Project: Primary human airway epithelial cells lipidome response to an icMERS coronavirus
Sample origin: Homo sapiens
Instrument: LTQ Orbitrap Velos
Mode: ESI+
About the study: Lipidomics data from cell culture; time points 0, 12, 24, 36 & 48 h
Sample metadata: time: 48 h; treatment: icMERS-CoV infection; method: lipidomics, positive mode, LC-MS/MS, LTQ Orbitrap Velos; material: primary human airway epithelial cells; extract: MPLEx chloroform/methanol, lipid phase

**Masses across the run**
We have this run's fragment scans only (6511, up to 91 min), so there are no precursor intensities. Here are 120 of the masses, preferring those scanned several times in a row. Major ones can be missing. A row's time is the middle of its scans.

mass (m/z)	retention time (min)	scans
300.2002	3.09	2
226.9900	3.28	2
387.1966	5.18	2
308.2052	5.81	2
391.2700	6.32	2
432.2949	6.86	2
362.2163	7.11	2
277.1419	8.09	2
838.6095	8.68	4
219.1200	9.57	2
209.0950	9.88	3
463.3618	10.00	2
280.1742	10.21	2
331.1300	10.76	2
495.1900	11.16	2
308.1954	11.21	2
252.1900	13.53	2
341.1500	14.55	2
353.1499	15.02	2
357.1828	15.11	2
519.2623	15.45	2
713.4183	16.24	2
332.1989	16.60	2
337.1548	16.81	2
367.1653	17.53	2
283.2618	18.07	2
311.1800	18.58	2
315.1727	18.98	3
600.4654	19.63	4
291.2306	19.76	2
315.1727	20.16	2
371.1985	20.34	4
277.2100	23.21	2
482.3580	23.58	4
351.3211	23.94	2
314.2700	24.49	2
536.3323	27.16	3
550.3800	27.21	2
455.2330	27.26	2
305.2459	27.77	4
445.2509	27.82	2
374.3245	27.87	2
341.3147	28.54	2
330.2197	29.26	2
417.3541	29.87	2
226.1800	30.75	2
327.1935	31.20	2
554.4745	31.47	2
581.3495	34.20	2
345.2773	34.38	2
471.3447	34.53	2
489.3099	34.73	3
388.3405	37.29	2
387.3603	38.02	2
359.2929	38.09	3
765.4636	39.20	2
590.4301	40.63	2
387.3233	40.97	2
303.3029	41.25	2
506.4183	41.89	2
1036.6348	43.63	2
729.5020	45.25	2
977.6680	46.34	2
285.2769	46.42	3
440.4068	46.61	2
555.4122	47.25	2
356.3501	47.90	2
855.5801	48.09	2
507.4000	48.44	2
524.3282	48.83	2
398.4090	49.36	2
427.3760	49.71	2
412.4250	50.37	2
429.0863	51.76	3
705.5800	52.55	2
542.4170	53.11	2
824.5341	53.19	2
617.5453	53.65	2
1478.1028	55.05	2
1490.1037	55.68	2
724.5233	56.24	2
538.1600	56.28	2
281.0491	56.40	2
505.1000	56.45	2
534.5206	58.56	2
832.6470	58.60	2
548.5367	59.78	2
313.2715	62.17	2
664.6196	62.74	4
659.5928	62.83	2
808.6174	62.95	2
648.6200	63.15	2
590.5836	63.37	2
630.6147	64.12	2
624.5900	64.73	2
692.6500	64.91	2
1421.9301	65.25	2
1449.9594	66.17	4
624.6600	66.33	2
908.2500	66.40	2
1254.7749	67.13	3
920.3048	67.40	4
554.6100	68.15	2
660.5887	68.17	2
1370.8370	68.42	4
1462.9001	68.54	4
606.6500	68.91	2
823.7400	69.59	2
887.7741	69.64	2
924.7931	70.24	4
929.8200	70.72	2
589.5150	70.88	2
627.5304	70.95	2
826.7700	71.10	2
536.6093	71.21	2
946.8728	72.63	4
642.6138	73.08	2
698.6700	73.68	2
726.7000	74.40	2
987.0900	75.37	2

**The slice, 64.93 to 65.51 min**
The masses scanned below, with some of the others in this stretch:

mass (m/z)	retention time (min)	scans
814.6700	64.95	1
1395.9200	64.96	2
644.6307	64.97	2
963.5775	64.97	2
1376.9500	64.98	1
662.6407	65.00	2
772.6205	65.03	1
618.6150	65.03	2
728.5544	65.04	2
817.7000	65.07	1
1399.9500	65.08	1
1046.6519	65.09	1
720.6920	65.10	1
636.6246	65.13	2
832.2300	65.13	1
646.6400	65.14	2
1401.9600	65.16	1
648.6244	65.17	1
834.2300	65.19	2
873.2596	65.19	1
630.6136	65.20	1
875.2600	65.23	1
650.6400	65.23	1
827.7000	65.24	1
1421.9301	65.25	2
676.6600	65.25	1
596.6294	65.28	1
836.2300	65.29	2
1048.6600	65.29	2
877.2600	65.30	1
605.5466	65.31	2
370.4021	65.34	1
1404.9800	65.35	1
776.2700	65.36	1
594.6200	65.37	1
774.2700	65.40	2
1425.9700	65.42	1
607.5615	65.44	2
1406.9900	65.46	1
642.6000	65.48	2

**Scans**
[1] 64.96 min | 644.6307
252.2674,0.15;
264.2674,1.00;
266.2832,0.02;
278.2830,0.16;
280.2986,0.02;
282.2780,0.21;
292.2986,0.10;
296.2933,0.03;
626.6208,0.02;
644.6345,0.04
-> The ion is C43H82NO2+. Estimated probability 0.99. Likely class: Sphingolipids.
Assigned peaks:
  644.6345 precursor
  292.2986 C20H38N+
  282.2780 C18H36NO+
  278.2830 C19H36N+
  264.2674 C18H34N+
  252.2674 C17H34N+

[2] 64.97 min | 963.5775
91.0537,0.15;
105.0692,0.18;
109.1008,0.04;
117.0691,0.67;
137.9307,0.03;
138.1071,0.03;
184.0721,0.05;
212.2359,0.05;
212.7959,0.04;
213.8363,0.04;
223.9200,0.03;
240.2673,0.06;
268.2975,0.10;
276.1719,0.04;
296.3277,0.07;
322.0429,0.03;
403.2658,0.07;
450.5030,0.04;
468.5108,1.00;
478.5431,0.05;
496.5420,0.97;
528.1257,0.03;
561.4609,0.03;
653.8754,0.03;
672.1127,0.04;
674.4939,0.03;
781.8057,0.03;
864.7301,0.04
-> Low-mass fragments fit 117.0691 C9H9+, 105.0692 C8H9+, 91.0537 C7H7+.

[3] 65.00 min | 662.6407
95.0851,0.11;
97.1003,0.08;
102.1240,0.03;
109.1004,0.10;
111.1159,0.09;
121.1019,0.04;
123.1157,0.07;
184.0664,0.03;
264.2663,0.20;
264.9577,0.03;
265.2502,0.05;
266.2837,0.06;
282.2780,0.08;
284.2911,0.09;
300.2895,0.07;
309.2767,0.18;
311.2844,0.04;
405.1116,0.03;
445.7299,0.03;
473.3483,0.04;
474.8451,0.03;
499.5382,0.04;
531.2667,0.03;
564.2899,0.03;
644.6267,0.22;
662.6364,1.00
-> Cer 18:1;O2/25:1, C43H83NO3, [M+H]+; ceramide by its class-specific fragments.
Assigned peaks:
  662.6364 precursor
  644.6267 C43H82NO2+ (loss of H2O)
  309.2767 C20H37O2+
  300.2895 C18H38NO2+
  282.2780 C18H36NO+
  266.2837 C18H36N+
  265.2502 C18H33O+
  264.2663 C18H34N+
  123.1157 C9H15+
  111.1159 C8H15+
  109.1004 C8H13+
  97.1003 C7H13+
  95.0851 C7H11+

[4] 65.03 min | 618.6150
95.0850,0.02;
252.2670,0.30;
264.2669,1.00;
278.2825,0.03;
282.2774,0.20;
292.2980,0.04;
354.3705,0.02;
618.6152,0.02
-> The fragments point to ceramide: Cer 18:1;O2/23:0, C41H81NO3, [M+H-H2O]+.
Assigned peaks:
  618.6152 precursor
  282.2774 C18H36NO+
  264.2669 C18H34N+
  252.2670 C17H34N+

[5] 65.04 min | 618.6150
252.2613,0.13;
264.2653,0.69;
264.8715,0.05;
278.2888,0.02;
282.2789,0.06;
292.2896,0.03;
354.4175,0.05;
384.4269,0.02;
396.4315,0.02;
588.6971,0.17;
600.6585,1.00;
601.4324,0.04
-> ceramide; Cer 18:1;O2/23:0; C41H81NO3; [M+H-H2O]+.
Assigned peaks:
  282.2789 C18H36NO+

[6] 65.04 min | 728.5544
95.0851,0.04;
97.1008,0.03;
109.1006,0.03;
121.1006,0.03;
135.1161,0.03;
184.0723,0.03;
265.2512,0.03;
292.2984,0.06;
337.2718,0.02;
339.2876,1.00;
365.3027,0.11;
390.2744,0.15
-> C41H79NO7P+; most likely C41H78NO7P as [M+H]+. No structure assigned. Estimated probability 0.96.
Assigned peaks:
  390.2744 C20H41NO4P+
  365.3027 C23H41O3+
  339.2876 C21H39O3+
  292.2984 C20H38N+

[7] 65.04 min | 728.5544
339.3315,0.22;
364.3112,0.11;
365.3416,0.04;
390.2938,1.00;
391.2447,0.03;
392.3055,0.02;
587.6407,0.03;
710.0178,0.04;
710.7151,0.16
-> The ion is C41H79NO7P+. This scan alone may not settle the call.

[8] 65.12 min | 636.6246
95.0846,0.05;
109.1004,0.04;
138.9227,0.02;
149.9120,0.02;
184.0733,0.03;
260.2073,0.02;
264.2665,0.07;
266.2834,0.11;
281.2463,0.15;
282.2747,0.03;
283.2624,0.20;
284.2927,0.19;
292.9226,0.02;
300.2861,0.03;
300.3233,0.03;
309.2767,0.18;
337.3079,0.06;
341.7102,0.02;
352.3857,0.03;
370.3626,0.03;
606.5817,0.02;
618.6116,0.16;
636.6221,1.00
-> Tentatively the lipid Cer 41:1;O2 (C41H81NO3, [M+H]+). Estimated probability 0.54.
Assigned peaks:
  636.6221 precursor
  618.6116 C41H80NO2+ (loss of H2O)
  606.5817 C39H76NO3+ (loss of C2H6)
  337.3079 C22H41O2+
  309.2767 C20H37O2+
  300.3233 C19H42NO+
  284.2927 C18H38NO+
  283.2624 C18H35O2+
  281.2463 C18H33O2+
  266.2834 C18H36N+
  264.2665 C18H34N+
  109.1004 C8H13+
  95.0846 C7H11+

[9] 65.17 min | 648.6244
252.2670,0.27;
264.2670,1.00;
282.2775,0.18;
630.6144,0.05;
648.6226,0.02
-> Level 3: Cer 18:1;O2/24:1 | C42H81NO3 | [M+H]+. Double-bond positions are not determined.
Assigned peaks:
  648.6226 precursor
  630.6144 C42H80NO2+ (loss of H2O)
  282.2775 C18H36NO+
  264.2670 C18H34N+
  252.2670 C17H34N+

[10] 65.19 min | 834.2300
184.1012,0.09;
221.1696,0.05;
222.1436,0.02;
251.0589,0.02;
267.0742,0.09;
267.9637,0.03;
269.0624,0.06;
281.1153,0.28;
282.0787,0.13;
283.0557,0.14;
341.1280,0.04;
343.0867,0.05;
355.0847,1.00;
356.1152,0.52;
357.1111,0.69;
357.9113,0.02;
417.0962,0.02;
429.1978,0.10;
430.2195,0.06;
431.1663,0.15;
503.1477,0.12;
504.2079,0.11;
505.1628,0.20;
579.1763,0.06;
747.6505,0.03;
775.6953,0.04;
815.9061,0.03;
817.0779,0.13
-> Reads as siloxane background ion. This scan alone may not settle the call. Estimated probability 0.93.

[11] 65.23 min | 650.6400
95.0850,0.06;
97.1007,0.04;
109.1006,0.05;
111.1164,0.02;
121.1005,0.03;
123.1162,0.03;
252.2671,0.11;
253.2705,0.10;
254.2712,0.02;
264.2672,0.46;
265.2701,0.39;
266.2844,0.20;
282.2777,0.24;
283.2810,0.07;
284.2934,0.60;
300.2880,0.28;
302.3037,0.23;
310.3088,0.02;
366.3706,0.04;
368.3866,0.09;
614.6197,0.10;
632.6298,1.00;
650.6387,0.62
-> ceramide; Cer 18:1;O2/24:0; C42H83NO3; [M+H]+.
Assigned peaks:
  650.6387 precursor
  632.6298 C42H82NO2+ (loss of H2O)
  614.6197 C42H80NO+ (loss of 2 H2O)
  368.3866 C24H50NO+
  302.3037 C18H40NO2+
  300.2880 C18H38NO2+
  284.2934 C18H38NO+
  282.2777 C18H36NO+
  264.2672 C18H34N+
  252.2671 C17H34N+
  109.1006 C8H13+
  97.1007 C7H13+
  95.0850 C7H11+

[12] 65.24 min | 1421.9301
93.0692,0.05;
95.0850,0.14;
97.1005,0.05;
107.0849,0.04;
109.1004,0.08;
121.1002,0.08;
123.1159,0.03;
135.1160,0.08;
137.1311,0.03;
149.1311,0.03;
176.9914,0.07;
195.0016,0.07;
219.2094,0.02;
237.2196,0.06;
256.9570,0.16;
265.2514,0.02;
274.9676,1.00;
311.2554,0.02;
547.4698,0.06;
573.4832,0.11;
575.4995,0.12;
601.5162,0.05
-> Low-mass fragments fit 135.1160 C10H15+, 121.1002 C9H13+, 109.1004 C8H13+, 95.0850 C7H11+, 93.0692 C7H9+.

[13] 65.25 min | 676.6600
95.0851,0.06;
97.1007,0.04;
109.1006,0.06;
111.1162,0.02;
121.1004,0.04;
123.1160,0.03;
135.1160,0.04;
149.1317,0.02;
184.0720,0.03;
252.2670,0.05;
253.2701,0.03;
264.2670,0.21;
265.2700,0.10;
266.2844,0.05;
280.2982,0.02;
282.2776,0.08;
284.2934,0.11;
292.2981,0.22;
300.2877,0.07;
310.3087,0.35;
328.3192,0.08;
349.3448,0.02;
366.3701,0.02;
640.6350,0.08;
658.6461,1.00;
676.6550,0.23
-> C44H86NO3+; most likely C44H85NO3 as [M+H]+. No structure assigned. Estimated probability 0.97. Likely class: Sphingolipids.
Assigned peaks:
  676.6550 precursor
  658.6461 C44H84NO2+ (loss of H2O)
  640.6350 C44H82NO+ (loss of 2 H2O)
  328.3192 C20H42NO2+
  310.3087 C20H40NO+
  300.2877 C18H38NO2+
  292.2981 C20H38N+
  284.2934 C18H38NO+
  282.2776 C18H36NO+
  264.2670 C18H34N+
  252.2670 C17H34N+
  121.1004 C9H13+
  109.1006 C8H13+
  95.0851 C7H11+

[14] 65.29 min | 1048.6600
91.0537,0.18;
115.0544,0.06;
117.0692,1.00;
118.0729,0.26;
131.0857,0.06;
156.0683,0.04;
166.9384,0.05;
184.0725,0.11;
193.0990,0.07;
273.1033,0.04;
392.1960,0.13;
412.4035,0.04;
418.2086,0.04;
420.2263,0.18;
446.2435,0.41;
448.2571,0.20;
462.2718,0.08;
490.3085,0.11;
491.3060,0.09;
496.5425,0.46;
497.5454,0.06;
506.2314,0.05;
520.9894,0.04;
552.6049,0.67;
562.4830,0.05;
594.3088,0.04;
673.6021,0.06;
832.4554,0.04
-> Low-mass fragments fit 131.0857 C10H11+, 117.0692 C9H9+, 115.0544 C9H7+, 91.0537 C7H7+. Possible markers: 91.0537 (benzyl or tropylium).

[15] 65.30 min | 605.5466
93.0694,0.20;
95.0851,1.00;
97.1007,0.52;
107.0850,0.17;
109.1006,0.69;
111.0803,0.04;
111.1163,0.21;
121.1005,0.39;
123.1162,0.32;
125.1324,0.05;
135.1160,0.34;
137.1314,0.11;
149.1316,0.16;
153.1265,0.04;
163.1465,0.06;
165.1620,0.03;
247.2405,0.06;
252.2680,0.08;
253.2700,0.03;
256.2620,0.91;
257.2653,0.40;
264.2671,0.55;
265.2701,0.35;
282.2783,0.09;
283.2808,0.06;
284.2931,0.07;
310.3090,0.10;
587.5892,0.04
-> C39H73O4+; most likely C39H74O5 as [M+H-H2O]+. No structure assigned. Estimated probability 0.86. Likely class: Glycerolipids.
Assigned peaks:
  247.2405 C18H31+
  163.1465 C12H19+
  153.1265 C10H17O+
  149.1316 C11H17+
  137.1314 C10H17+
  135.1160 C10H15+
  125.1324 C9H17+
  123.1162 C9H15+
  121.1005 C9H13+
  111.1163 C8H15+
  111.0803 C7H11O+
  109.1006 C8H13+
  107.0850 C8H11+
  97.1007 C7H13+
  95.0851 C7H11+
  93.0694 C7H9+

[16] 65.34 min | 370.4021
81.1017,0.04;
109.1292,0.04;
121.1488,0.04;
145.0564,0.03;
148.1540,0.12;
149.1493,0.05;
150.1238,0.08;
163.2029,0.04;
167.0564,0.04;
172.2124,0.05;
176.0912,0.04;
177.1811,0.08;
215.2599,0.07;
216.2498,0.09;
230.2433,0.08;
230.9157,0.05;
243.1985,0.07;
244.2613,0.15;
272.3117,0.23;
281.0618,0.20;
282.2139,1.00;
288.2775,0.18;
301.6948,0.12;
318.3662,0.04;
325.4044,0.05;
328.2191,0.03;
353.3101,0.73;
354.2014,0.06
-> Best ion formula, uncertain: C24H52NO+. Much of the strong signal is not assigned to this ion.

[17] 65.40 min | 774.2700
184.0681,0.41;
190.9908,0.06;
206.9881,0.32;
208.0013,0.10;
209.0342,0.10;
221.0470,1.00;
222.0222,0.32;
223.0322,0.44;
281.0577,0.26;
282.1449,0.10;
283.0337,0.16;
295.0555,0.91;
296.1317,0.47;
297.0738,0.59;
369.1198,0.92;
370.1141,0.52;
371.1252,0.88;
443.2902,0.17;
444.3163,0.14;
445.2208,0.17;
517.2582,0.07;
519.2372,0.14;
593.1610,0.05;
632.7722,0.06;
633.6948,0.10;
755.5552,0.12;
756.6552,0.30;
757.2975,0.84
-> Reads as siloxane background ion. This scan alone may not settle the call. Estimated probability 0.93.

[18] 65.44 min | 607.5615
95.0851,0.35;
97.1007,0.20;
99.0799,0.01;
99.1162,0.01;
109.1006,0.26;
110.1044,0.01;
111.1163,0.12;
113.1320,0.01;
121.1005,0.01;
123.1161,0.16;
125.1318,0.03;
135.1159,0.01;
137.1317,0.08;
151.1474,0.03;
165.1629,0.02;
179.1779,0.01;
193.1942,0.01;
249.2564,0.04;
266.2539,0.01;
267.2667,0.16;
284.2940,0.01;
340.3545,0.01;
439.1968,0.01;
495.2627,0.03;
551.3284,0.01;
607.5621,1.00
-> The ion is C39H75O4+. Estimated probability 1.00.
Assigned peaks:
  607.5621 precursor
  267.2667 C18H35O+
  249.2564 C18H33+
  165.1629 C12H21+
  151.1474 C11H19+
  137.1317 C10H17+
  125.1318 C9H17+
  123.1161 C9H15+
  111.1163 C8H15+
  109.1006 C8H13+
  97.1007 C7H13+
  95.0851 C7H11+

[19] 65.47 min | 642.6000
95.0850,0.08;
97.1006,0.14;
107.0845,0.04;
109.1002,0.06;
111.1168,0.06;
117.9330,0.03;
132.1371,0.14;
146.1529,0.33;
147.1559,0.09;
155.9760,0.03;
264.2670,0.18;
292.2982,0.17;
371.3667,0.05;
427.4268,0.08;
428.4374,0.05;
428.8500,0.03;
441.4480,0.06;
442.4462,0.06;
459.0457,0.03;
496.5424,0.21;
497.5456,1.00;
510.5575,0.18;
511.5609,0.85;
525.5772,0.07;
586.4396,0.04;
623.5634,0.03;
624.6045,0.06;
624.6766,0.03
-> Best ion formula, uncertain: C39H80NO5+.

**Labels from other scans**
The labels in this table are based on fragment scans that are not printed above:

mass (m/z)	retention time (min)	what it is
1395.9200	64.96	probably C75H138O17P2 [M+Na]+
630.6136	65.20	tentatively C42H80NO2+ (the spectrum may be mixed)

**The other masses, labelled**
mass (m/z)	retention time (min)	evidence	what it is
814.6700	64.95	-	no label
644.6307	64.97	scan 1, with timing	probably [M+H-H2O]+ of the molecule that gives 662.6407 (Cer 18:1;O2/25:1)
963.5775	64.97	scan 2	no label
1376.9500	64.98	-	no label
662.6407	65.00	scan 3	Cer 18:1;O2/25:1, C43H83NO3 [M+H]+
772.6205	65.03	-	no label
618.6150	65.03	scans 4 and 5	Cer 18:1;O2/23:0, C41H81NO3 [M+H-H2O]+
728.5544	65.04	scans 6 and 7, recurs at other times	probably C41H78NO7P [M+H]+ (perhaps background, or a peak's tail)
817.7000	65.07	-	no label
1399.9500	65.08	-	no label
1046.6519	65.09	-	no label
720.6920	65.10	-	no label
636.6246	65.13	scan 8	tentatively Cer 41:1;O2, C41H81NO3 [M+H]+
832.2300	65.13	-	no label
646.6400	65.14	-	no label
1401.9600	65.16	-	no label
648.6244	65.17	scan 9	Cer 18:1;O2/24:1, C42H81NO3 [M+H]+
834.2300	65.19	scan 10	probably a siloxane background ion
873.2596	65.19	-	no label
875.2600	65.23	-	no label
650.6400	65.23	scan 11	Cer 18:1;O2/24:0, C42H83NO3 [M+H]+
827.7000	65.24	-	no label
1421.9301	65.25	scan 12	no label
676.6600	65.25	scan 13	probably C44H85NO3 [M+H]+
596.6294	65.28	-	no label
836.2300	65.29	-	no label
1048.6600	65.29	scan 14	no label
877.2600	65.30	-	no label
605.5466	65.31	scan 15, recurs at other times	probably C39H74O5 [M+H-H2O]+ (perhaps background, or a peak's tail)
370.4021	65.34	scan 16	tentatively C24H52NO+ (the spectrum may be mixed)
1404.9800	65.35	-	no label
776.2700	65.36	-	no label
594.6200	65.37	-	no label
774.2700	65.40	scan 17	probably a siloxane background ion
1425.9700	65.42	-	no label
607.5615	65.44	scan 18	C39H75O4+
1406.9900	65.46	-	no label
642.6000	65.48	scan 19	tentatively C39H80NO5+

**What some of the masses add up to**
- At 65.00 min, 2 masses probably come from one molecule, Cer 18:1;O2/25:1 (C43H83NO3): 662.6407 [M+H]+ and 644.6307 [M+H-H2O]+.